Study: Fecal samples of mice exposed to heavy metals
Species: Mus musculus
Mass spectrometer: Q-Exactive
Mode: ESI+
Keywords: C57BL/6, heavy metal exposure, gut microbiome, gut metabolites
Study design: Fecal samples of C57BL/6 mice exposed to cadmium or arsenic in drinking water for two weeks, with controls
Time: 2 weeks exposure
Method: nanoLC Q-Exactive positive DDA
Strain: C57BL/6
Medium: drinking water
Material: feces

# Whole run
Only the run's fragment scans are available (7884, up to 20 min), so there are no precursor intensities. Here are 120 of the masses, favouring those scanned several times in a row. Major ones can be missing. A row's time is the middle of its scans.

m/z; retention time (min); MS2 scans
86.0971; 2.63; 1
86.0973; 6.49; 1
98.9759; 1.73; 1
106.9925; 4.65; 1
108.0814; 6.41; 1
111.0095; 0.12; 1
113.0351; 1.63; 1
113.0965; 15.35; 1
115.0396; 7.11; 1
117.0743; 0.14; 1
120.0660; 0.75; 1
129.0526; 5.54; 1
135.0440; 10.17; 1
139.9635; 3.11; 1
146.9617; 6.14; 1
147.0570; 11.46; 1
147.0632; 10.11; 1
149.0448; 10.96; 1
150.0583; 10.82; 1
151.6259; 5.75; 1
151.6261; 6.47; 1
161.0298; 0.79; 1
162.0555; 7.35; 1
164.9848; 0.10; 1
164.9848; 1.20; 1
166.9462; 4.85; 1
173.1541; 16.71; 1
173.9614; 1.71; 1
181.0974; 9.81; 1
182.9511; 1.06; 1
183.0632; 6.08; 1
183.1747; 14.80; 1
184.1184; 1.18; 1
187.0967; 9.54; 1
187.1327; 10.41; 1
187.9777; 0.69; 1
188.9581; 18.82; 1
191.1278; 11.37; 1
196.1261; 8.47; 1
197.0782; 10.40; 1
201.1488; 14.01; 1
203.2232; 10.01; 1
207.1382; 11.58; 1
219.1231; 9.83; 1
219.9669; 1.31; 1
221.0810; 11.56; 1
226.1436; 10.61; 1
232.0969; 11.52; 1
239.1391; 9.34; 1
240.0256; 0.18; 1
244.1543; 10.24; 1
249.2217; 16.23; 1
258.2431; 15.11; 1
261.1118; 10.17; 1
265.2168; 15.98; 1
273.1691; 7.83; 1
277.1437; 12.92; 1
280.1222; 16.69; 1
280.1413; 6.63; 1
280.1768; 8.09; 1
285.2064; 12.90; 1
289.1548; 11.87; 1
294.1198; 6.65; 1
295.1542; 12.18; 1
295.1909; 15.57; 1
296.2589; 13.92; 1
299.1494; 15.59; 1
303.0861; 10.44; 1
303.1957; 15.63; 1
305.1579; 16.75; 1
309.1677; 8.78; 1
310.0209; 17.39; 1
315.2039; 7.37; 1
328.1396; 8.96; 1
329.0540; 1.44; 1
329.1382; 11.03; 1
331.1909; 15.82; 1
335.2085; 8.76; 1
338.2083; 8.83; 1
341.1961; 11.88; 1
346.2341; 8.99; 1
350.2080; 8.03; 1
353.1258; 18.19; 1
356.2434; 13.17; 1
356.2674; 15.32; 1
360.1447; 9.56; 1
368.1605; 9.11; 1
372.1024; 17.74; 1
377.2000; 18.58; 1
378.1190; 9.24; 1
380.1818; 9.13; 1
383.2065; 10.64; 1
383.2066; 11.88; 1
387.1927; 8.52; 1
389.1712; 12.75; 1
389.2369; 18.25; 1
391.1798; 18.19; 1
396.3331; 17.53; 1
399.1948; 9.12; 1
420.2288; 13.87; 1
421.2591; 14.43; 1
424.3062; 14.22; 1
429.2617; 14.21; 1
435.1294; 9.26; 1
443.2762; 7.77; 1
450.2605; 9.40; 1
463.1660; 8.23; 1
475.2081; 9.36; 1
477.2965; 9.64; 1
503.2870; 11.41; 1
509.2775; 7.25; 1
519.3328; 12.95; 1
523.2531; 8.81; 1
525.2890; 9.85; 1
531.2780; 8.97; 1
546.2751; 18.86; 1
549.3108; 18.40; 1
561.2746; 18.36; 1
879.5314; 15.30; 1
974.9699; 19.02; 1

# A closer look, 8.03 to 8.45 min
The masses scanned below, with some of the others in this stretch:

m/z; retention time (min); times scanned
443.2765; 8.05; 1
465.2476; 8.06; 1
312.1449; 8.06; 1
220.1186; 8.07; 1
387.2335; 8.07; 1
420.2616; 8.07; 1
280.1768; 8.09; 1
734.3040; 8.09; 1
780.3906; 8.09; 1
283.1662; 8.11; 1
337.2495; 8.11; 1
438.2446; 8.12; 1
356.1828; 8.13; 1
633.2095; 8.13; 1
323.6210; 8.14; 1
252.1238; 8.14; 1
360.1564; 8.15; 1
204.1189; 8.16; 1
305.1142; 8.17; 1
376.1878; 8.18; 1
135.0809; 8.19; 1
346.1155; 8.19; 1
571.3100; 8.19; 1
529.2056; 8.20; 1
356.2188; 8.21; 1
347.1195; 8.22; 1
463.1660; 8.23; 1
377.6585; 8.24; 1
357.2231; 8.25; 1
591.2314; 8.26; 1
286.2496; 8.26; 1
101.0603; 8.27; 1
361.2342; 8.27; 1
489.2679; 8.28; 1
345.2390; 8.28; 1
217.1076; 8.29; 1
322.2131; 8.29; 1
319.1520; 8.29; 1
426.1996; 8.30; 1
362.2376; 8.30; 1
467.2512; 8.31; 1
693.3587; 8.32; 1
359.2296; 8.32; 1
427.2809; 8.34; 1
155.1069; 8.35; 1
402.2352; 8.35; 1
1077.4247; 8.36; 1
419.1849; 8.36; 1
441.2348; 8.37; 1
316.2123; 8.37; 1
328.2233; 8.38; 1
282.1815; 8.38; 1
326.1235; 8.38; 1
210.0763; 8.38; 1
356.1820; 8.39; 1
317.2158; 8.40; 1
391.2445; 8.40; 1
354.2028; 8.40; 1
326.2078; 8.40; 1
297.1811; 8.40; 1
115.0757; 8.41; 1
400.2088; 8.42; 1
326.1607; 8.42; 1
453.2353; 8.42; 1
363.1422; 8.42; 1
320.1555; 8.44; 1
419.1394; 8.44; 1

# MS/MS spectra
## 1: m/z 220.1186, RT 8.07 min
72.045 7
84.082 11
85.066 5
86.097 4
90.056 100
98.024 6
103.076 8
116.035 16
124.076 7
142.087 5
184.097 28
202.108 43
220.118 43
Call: pantothenic acid, C9H17NO5, [M+H]+, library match (level 2). SMILES C(O)(C(=O)NCCC(=O)O)C(C)(C)CO.
Annotated peaks: 220.118: precursor | 202.108: C9H16NO4+ loss of H2O | 184.097: C9H14NO3+ loss of 2 H2O | 142.087: C7H12NO2+ loss of C2H6O3 | 124.076: C7H10NO+ | 116.035: C4H6NO3+ | 103.076: C5H11O2+ | 98.024: C4H4NO2+ | 90.056: C3H8NO2+ | 86.097: C5H12N+ | 85.066: C5H9O+ | 72.045: C3H6NO+

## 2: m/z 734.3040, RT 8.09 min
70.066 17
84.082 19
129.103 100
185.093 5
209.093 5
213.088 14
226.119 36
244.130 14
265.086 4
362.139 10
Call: Composition C29H48N7O13S+; not identified further. (p = 0.95). Class: Polypeptides.
Annotated peaks: 244.130: C10H18N3O4+ | 226.119: C10H16N3O3+ | 213.088: C9H13N2O4+ | 209.093: C10H13N2O3+ | 185.093: C8H13N2O3+ | 129.103: C6H13N2O+ | 84.082: C5H10N+ | 70.066: C4H8N+

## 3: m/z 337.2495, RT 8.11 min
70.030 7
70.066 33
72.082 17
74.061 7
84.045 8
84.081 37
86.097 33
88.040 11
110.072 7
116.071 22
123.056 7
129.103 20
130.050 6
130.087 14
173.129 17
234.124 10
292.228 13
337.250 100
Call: Tentative composition C19H33N2O3+. (p = 0.59).
Annotated peaks: 337.250: precursor | 292.228: C18H30NO2+ loss of CH3NO | 173.129: C8H17N2O2+ | 130.087: C6H12NO2+ | 130.050: C5H8NO3+ | 129.103: C6H13N2O+ | 123.056: C6H7N2O+ | 116.071: C5H10NO2+ | 88.040: C3H6NO2+ | 86.097: C5H12N+ | 84.081: C5H10N+ | 84.045: C4H6NO+ | 74.061: C3H8NO+ | 72.082: C4H10N+ | 70.066: C4H8N+ | 70.030: C3H4NO+

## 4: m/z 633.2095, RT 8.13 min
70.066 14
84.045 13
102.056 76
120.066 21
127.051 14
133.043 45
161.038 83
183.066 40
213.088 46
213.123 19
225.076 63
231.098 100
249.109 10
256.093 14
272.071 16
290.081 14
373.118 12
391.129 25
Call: By mass alone: 127.051 C5H7N2O2+, 120.066 C4H10NO3+, 102.056 C4H8NO2+, 84.045 C4H6NO+, 70.066 C4H8N+. No confident formula. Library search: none.

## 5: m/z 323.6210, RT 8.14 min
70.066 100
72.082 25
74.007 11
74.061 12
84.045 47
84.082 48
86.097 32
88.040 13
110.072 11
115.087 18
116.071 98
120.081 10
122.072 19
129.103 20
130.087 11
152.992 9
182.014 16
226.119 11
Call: By mass alone: 122.072 C6H8N3+, 120.081 C8H10N+, 116.071 C5H10NO2+, 115.087 C5H11N2O+, 88.040 C3H6NO2+, 86.097 C5H12N+, 84.082 C5H10N+, 84.045 C4H6NO+, 74.061 C3H8NO+, 72.082 C4H10N+, 70.066 C4H8N+. Commonly read as 86.097 (leucine or isoleucine immonium), 84.082 (lysine or pipecolate immonium), 84.045 (glutamate or glutamine fragment), though other structures fit. No confident formula. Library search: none.

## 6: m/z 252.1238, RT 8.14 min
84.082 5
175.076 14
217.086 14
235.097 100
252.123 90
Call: Composition C13H18NO4+; not identified further. (p = 1.00).
Annotated peaks: 252.123: precursor | 235.097: C13H15O4+ loss of NH3 | 217.086: C13H13O3+ loss of H2O + NH3 | 175.076: C11H11O2+ loss of C2H7NO2 | 84.082: C5H10N+

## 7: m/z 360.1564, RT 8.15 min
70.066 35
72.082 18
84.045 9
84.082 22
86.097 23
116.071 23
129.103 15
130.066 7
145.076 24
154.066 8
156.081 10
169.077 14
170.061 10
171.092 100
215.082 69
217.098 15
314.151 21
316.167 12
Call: Ion C18H22N3O5+, likely [M+H]+ of C18H21N3O5; structure open. (p = 0.91).
Annotated peaks: 316.167: C17H22N3O3+ loss of CO2 | 314.151: C17H20N3O3+ loss of CH2O2 | 217.098: C12H13N2O2+ | 215.082: C12H11N2O2+ | 171.092: C11H11N2+ | 170.061: C11H8NO+ | 169.077: C11H9N2+ | 156.081: C11H10N+ | 154.066: C11H8N+ | 145.076: C9H9N2+ | 130.066: C9H8N+ | 129.103: C6H13N2O+ | 116.071: C5H10NO2+ | 86.097: C5H12N+ | 84.082: C5H10N+ | 84.045: C4H6NO+ | 72.082: C4H10N+ | 70.066: C4H8N+
Ranked candidates for C18H21N3O5 [M+H]+: CC(C)C(NC(=O)C1Cc2c([nH]c3ccccc23)C(C(=O)O)N1)C(=O)O (in silico), p=10% | something else, p=90%

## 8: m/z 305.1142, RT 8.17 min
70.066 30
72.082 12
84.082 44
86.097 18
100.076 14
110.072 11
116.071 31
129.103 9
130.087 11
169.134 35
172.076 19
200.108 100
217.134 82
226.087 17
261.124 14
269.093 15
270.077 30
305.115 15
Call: Tentative composition C15H17N2O5+. (p = 0.59).
Annotated peaks: 305.115: precursor | 270.077: C15H12NO4+ loss of H2O + NH3 | 269.093: C15H13N2O3+ loss of 2 H2O | 261.124: C14H17N2O3+ loss of CO2 | 226.087: C14H12NO2+ loss of CH5NO3 | 217.134: C13H17N2O+ loss of C2O4 | 200.108: C13H14NO+ | 172.076: C11H10NO+ | 130.087: C6H12NO2+ | 116.071: C5H10NO2+ | 100.076: C5H10NO+ | 86.097: C5H12N+ | 84.082: C5H10N+ | 72.082: C4H10N+ | 70.066: C4H8N+

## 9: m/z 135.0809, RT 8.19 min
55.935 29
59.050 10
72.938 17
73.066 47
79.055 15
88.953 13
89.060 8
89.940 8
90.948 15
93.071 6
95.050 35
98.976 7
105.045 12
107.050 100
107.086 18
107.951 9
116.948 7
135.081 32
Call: Composition C9H11O+; not identified further. (p = 1.00).
Annotated peaks: 135.081: precursor | 107.086: C8H11+ loss of CO | 107.050: C7H7O+ loss of C2H4 | 95.050: C6H7O+ loss of C3H4 | 93.071: C7H9+ loss of C2H2O | 79.055: C6H7+ loss of C3H4O | 59.050: C3H7O+ loss of C6H4

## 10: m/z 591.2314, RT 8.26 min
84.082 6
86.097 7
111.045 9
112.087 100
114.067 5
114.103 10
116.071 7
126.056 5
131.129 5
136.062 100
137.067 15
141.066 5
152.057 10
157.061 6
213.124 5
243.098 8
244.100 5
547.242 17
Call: Losses from the precursor: CO2 to 547.242. By mass alone: 157.061 C6H9N2O3+, 141.066 C6H9N2O2+, 131.129 C5H15N4+, 116.071 C5H10NO2+, 114.103 C5H12N3+, 112.087 C5H10N3+, 111.045 C6H7O2+, 86.097 C5H12N+, 84.082 C5H10N+. No confident formula. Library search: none.

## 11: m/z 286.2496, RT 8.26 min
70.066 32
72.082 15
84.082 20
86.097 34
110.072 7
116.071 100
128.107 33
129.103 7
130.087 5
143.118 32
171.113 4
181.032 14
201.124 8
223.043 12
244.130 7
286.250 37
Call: By mass alone: 116.071 C5H10NO2+, 86.097 C5H12N+, 84.082 C5H10N+, 72.082 C4H10N+, 70.066 C4H8N+. Commonly read as 86.097 (leucine or isoleucine immonium), 84.082 (lysine or pipecolate immonium), 70.066 (proline immonium), though other structures fit. Formula candidates: C15H32N3O2+ 0.32. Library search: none.

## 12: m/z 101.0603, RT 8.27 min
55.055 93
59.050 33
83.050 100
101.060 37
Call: Ion C5H9O2+, likely [M+H]+ of C5H8O2; structure open. (p = 0.96). Class: Lactones.
Annotated peaks: 101.060: precursor | 83.050: C5H7O+ loss of H2O | 59.050: C3H7O+ loss of C2H2O | 55.055: C4H7+ loss of CH2O2
Ranked candidates for C5H8O2 [M+H]+: 5-valerolactone, O=C1CCCCO1, p=24% | pent-2-enoic acid, CCC=CC(=O)O, p=9% | 4-ethyloxetan-2-one, CCC1CC(=O)O1, p=5% | something else, p=62%

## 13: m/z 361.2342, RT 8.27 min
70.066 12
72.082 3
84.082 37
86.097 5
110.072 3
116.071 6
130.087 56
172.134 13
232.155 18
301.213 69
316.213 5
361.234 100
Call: Ion C17H33N2O6+, likely [M+H]+ of C17H32N2O6; structure open. (p = 0.92). Class: Carboxylic acids and derivatives.
Annotated peaks: 361.234: precursor | 316.213: C16H30NO5+ loss of CH3NO | 301.213: C15H29N2O4+ loss of C2H4O2 | 232.155: C11H22NO4+ | 172.134: C9H18NO2+ | 130.087: C6H12NO2+ | 116.071: C5H10NO2+ | 86.097: C5H12N+ | 84.082: C5H10N+ | 72.082: C4H10N+ | 70.066: C4H8N+

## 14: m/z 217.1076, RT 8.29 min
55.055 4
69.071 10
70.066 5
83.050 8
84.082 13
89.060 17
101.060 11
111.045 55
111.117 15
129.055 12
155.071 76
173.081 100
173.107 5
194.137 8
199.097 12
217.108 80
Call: C10H17O5+ fits the precursor's mass; [M+H]+ of C10H16O5. Structure not assigned.
Annotated peaks: 217.108: precursor | 199.097: C10H15O4+ loss of H2O | 173.081: C8H13O4+ loss of C2H4O | 155.071: C8H11O3+ loss of C2H6O2 | 129.055: C6H9O3+ loss of C4H8O2 | 111.117: C8H15+ | 111.045: C6H7O2+ | 101.060: C5H9O2+ | 89.060: C4H9O2+ | 83.050: C5H7O+ | 69.071: C5H9+ | 55.055: C4H7+

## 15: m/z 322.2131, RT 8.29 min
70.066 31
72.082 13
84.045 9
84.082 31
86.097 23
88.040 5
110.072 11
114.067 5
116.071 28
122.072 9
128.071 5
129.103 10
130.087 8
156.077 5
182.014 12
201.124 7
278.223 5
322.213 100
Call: Losses from the precursor: CO2 to 278.223. Formula candidates: C17H28N3O3+ 0.65. Top candidate: [M+H]+ of C17H27N3O3. If C17H28N3O3+: assigned product ions: 278.223 C16H28N3O+, 201.124 C9H17N2O3+, 156.077 C6H10N3O2+, 130.087 C6H12NO2+, 129.103 C6H13N2O+, 128.071 C6H10NO2+, 122.072 C6H8N3+, 116.071 C5H10NO2+, 114.067 C4H8N3O+, 110.072 C5H8N3+, 88.040 C3H6NO2+, 86.097 C5H12N+, 84.082 C5H10N+, 84.045 C4H6NO+, 72.082 C4H10N+, 70.066 C4H8N+. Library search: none.

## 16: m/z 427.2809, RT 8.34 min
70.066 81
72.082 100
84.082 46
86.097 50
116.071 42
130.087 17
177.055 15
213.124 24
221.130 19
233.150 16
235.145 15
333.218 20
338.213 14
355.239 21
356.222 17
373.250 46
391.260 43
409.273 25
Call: Ion C22H39N2O6+, likely [M+H]+ of C22H38N2O6; structure open. (p = 0.93).
Annotated peaks: 409.273: C22H37N2O5+ loss of H2O | 391.260: C22H35N2O4+ loss of 2 H2O | 373.250: C22H33N2O3+ loss of 3 H2O | 356.222: C22H30NO3+ | 355.239: C22H31N2O2+ | 338.213: C22H28NO2+ | 333.218: C19H29N2O3+ | 235.145: C13H19N2O2+ | 233.150: C10H21N2O4+ | 221.130: C12H17N2O2+ | 213.124: C10H17N2O3+ | 177.055: C10H9O3+ | 130.087: C6H12NO2+ | 116.071: C5H10NO2+ | 86.097: C5H12N+ | 84.082: C5H10N+ | 72.082: C4H10N+ | 70.066: C4H8N+

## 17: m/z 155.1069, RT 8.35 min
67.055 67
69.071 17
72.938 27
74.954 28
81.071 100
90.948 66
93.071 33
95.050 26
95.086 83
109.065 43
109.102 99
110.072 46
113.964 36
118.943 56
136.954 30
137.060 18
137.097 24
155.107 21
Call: Ion C9H15O2+, likely [M+H]+ of C9H14O2; structure open. (p = 0.85).
Annotated peaks: 155.107: precursor | 137.097: C9H13O+ loss of H2O | 109.102: C8H13+ loss of CH2O2 | 109.065: C7H9O+ loss of C2H6O | 95.086: C7H11+ loss of C2H4O2 | 95.050: C6H7O+ loss of C3H8O | 93.071: C7H9+ loss of C2H6O2 | 81.071: C6H9+ loss of C3H6O2 | 69.071: C5H9+ loss of C4H6O2 | 67.055: C5H7+ loss of C4H8O2

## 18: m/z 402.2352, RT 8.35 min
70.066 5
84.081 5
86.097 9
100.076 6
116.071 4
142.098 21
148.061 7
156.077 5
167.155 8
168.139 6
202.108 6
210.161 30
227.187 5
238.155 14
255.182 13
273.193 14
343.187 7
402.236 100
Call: Ion C17H32N5O6+, likely [M+H]+ of C17H31N5O6; structure open. (p = 0.94).
Annotated peaks: 402.236: precursor | 273.193: C12H25N4O3+ | 255.182: C12H23N4O2+ | 238.155: C12H20N3O2+ | 227.187: C11H23N4O+ | 210.161: C11H20N3O+ | 202.108: C9H16NO4+ | 168.139: C10H18NO+ | 167.155: C10H19N2+ | 156.077: C6H10N3O2+ | 148.061: C5H10NO4+ | 142.098: C6H12N3O+ | 116.071: C5H10NO2+ | 100.076: C5H10NO+ | 86.097: C5H12N+ | 84.081: C5H10N+ | 70.066: C4H8N+

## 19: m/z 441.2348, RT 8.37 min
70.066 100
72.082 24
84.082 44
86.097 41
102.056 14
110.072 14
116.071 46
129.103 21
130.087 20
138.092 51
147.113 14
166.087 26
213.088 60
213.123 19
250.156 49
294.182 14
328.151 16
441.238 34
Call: Ion C20H33N4O7+, likely [M+H]+ of C20H32N4O7; structure open. (p = 0.99).
Annotated peaks: 441.238: precursor | 328.151: C14H22N3O6+ | 294.182: C15H24N3O3+ | 250.156: C13H20N3O2+ | 213.088: C9H13N2O4+ | 166.087: C9H12NO2+ | 147.113: C6H15N2O2+ | 138.092: C8H12NO+ | 130.087: C6H12NO2+ | 129.103: C6H13N2O+ | 116.071: C5H10NO2+ | 110.072: C5H8N3+ | 102.056: C4H8NO2+ | 86.097: C5H12N+ | 84.082: C5H10N+ | 72.082: C4H10N+ | 70.066: C4H8N+

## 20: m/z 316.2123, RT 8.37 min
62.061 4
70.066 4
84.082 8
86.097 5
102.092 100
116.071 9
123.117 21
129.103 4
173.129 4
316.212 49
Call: Ion C16H30NO5+, likely [M+H]+ of C16H29NO5; structure open. (p = 0.96).
Annotated peaks: 316.212: precursor | 123.117: C9H15+ | 116.071: C5H10NO2+ | 102.092: C5H12NO+ | 86.097: C5H12N+ | 84.082: C5H10N+ | 70.066: C4H8N+ | 62.061: C2H8NO+
Ranked candidates for C16H29NO5 [M+H]+: COC(=O)CCC(=O)OCCN1C(C)(C)CC(O)CC1(C)C, p=10% | CC1(C)CC(OC(=O)CCCC(=O)O)CC(C)(C)N1CCO (in silico), p=4% | COC(=O)CCC(=O)OC1CC(C)(C)N(CCO)C(C)(C)C1 (in silico), p=4% | something else, p=82%

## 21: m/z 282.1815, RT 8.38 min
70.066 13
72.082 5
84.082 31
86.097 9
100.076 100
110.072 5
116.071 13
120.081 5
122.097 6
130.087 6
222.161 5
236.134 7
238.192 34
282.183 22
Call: Composition C14H24N3O3+; not identified further. (p = 0.98).
Annotated peaks: 282.183: precursor | 238.192: C13H24N3O+ loss of CO2 | 222.161: C12H20N3O+ loss of C2H4O2 | 130.087: C6H12NO2+ | 122.097: C8H12N+ | 120.081: C8H10N+ | 116.071: C5H10NO2+ | 110.072: C5H8N3+ | 100.076: C5H10NO+ | 86.097: C5H12N+ | 84.082: C5H10N+ | 72.082: C4H10N+ | 70.066: C4H8N+

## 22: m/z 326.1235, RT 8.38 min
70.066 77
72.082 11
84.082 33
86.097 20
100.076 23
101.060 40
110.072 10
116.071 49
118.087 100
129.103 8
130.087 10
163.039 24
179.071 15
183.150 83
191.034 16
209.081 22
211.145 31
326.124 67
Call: By mass alone: 118.087 C5H12NO2+, 116.071 C5H10NO2+, 110.072 C5H8N3+, 101.060 C5H9O2+, 100.076 C5H10NO+, 86.097 C5H12N+, 84.082 C5H10N+, 72.082 C4H10N+, 70.066 C4H8N+. Commonly read as 84.082 (lysine or pipecolate immonium), 70.066 (proline immonium), though other structures fit. No confident formula. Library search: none.

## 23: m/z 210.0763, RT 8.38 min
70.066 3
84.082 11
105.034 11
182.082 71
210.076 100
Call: Ion C10H12NO4+, likely [M+H]+ of C10H11NO4; structure open. (p = 0.74).
Annotated peaks: 210.076: precursor | 182.082: C9H12NO3+ loss of CO | 105.034: C7H5O+ | 70.066: C4H8N+

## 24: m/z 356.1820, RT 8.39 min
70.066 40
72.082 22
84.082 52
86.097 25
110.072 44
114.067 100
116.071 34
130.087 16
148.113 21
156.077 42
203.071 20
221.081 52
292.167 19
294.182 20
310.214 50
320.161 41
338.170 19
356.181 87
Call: Ion C16H26N3O6+, likely [M+H]+ of C16H25N3O6; structure open. (p = 0.76).
Annotated peaks: 356.181: precursor | 320.161: C16H22N3O4+ loss of 2 H2O | 294.182: C15H24N3O3+ loss of CH2O3 | 292.167: C15H22N3O3+ loss of CH2O2 + H2O | 221.081: C12H13O4+ | 156.077: C6H10N3O2+ | 148.113: C10H14N+ | 130.087: C6H12NO2+ | 116.071: C5H10NO2+ | 114.067: C4H8N3O+ | 110.072: C5H8N3+ | 86.097: C5H12N+ | 84.082: C5H10N+ | 72.082: C4H10N+ | 70.066: C4H8N+

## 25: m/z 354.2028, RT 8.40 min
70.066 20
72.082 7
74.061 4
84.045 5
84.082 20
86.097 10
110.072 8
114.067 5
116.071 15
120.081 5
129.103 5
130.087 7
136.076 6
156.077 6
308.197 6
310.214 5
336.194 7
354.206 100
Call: Composition C17H28N3O5+; not identified further. (p = 0.98).
Annotated peaks: 354.206: precursor | 336.194: C17H26N3O4+ loss of H2O | 310.214: C16H28N3O3+ loss of CO2 | 308.197: C16H26N3O3+ loss of CH2O2 | 156.077: C6H10N3O2+ | 136.076: C8H10NO+ | 130.087: C6H12NO2+ | 129.103: C6H13N2O+ | 120.081: C8H10N+ | 116.071: C5H10NO2+ | 114.067: C4H8N3O+ | 110.072: C5H8N3+ | 86.097: C5H12N+ | 84.082: C5H10N+ | 84.045: C4H6NO+ | 74.061: C3H8NO+ | 72.082: C4H10N+ | 70.066: C4H8N+

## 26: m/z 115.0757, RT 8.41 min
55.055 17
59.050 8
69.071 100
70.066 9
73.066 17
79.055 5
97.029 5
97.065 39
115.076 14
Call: Ion C6H11O2+, likely [M+H]+ of C6H10O2; structure open. (p = 0.99).
Annotated peaks: 115.076: precursor | 97.065: C6H9O+ loss of H2O | 79.055: C6H7+ loss of 2 H2O | 73.066: C4H9O+ loss of C2H2O | 69.071: C5H9+ loss of CH2O2 | 59.050: C3H7O+ loss of C3H4O | 55.055: C4H7+ loss of C2H4O2

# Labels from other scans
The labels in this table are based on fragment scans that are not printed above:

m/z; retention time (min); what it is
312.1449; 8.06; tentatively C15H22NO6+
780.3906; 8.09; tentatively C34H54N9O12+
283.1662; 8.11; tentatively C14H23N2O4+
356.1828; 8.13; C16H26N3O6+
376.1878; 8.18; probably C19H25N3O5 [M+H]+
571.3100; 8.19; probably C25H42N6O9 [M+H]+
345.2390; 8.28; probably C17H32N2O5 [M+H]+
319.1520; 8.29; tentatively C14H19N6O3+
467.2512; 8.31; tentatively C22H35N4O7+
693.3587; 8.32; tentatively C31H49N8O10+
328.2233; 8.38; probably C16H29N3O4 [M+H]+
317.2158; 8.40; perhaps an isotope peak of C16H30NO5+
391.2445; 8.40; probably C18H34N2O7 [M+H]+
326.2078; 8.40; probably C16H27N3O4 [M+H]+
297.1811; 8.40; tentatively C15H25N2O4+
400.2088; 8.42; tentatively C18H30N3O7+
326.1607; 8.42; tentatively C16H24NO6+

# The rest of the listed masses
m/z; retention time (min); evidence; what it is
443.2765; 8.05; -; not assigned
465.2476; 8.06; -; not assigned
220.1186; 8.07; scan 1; putatively pantothenic acid, C9H17NO5 [M+H]+
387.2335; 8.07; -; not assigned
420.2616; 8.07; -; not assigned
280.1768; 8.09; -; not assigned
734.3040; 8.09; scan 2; C29H48N7O13S+
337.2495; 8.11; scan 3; tentatively C19H33N2O3+
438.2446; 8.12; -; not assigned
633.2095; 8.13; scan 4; not assigned
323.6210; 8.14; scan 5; not assigned
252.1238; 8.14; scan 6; C13H18NO4+
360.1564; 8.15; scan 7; probably C18H21N3O5 [M+H]+
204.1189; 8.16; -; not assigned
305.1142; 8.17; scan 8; tentatively C15H17N2O5+
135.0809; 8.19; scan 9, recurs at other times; C9H11O+ (perhaps background, or a peak's tail)
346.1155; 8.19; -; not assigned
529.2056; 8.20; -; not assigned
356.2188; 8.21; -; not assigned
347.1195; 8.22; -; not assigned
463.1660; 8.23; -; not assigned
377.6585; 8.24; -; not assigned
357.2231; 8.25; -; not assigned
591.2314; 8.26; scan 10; not assigned
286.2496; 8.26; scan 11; not assigned
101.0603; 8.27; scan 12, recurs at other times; probably C5H8O2 [M+H]+ (perhaps background, or a peak's tail)
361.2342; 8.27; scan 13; probably C17H32N2O6 [M+H]+
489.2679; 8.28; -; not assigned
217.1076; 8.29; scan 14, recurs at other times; probably C10H16O5 [M+H]+ (perhaps background, or a peak's tail)
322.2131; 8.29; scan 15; not assigned
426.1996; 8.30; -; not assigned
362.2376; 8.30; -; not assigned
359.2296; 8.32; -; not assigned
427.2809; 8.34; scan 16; probably C22H38N2O6 [M+H]+
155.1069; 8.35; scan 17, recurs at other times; probably C9H14O2 [M+H]+ (perhaps background, or a peak's tail)
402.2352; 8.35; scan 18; probably C17H31N5O6 [M+H]+
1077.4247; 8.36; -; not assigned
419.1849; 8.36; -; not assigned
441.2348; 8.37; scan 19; probably C20H32N4O7 [M+H]+
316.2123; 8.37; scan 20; probably C16H29NO5 [M+H]+
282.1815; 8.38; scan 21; C14H24N3O3+
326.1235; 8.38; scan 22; not assigned
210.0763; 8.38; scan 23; probably C10H11NO4 [M+H]+
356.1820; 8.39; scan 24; probably C16H25N3O6 [M+H]+
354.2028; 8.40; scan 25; C17H28N3O5+
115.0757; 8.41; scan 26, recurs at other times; probably C6H10O2 [M+H]+ (perhaps background, or a peak's tail)
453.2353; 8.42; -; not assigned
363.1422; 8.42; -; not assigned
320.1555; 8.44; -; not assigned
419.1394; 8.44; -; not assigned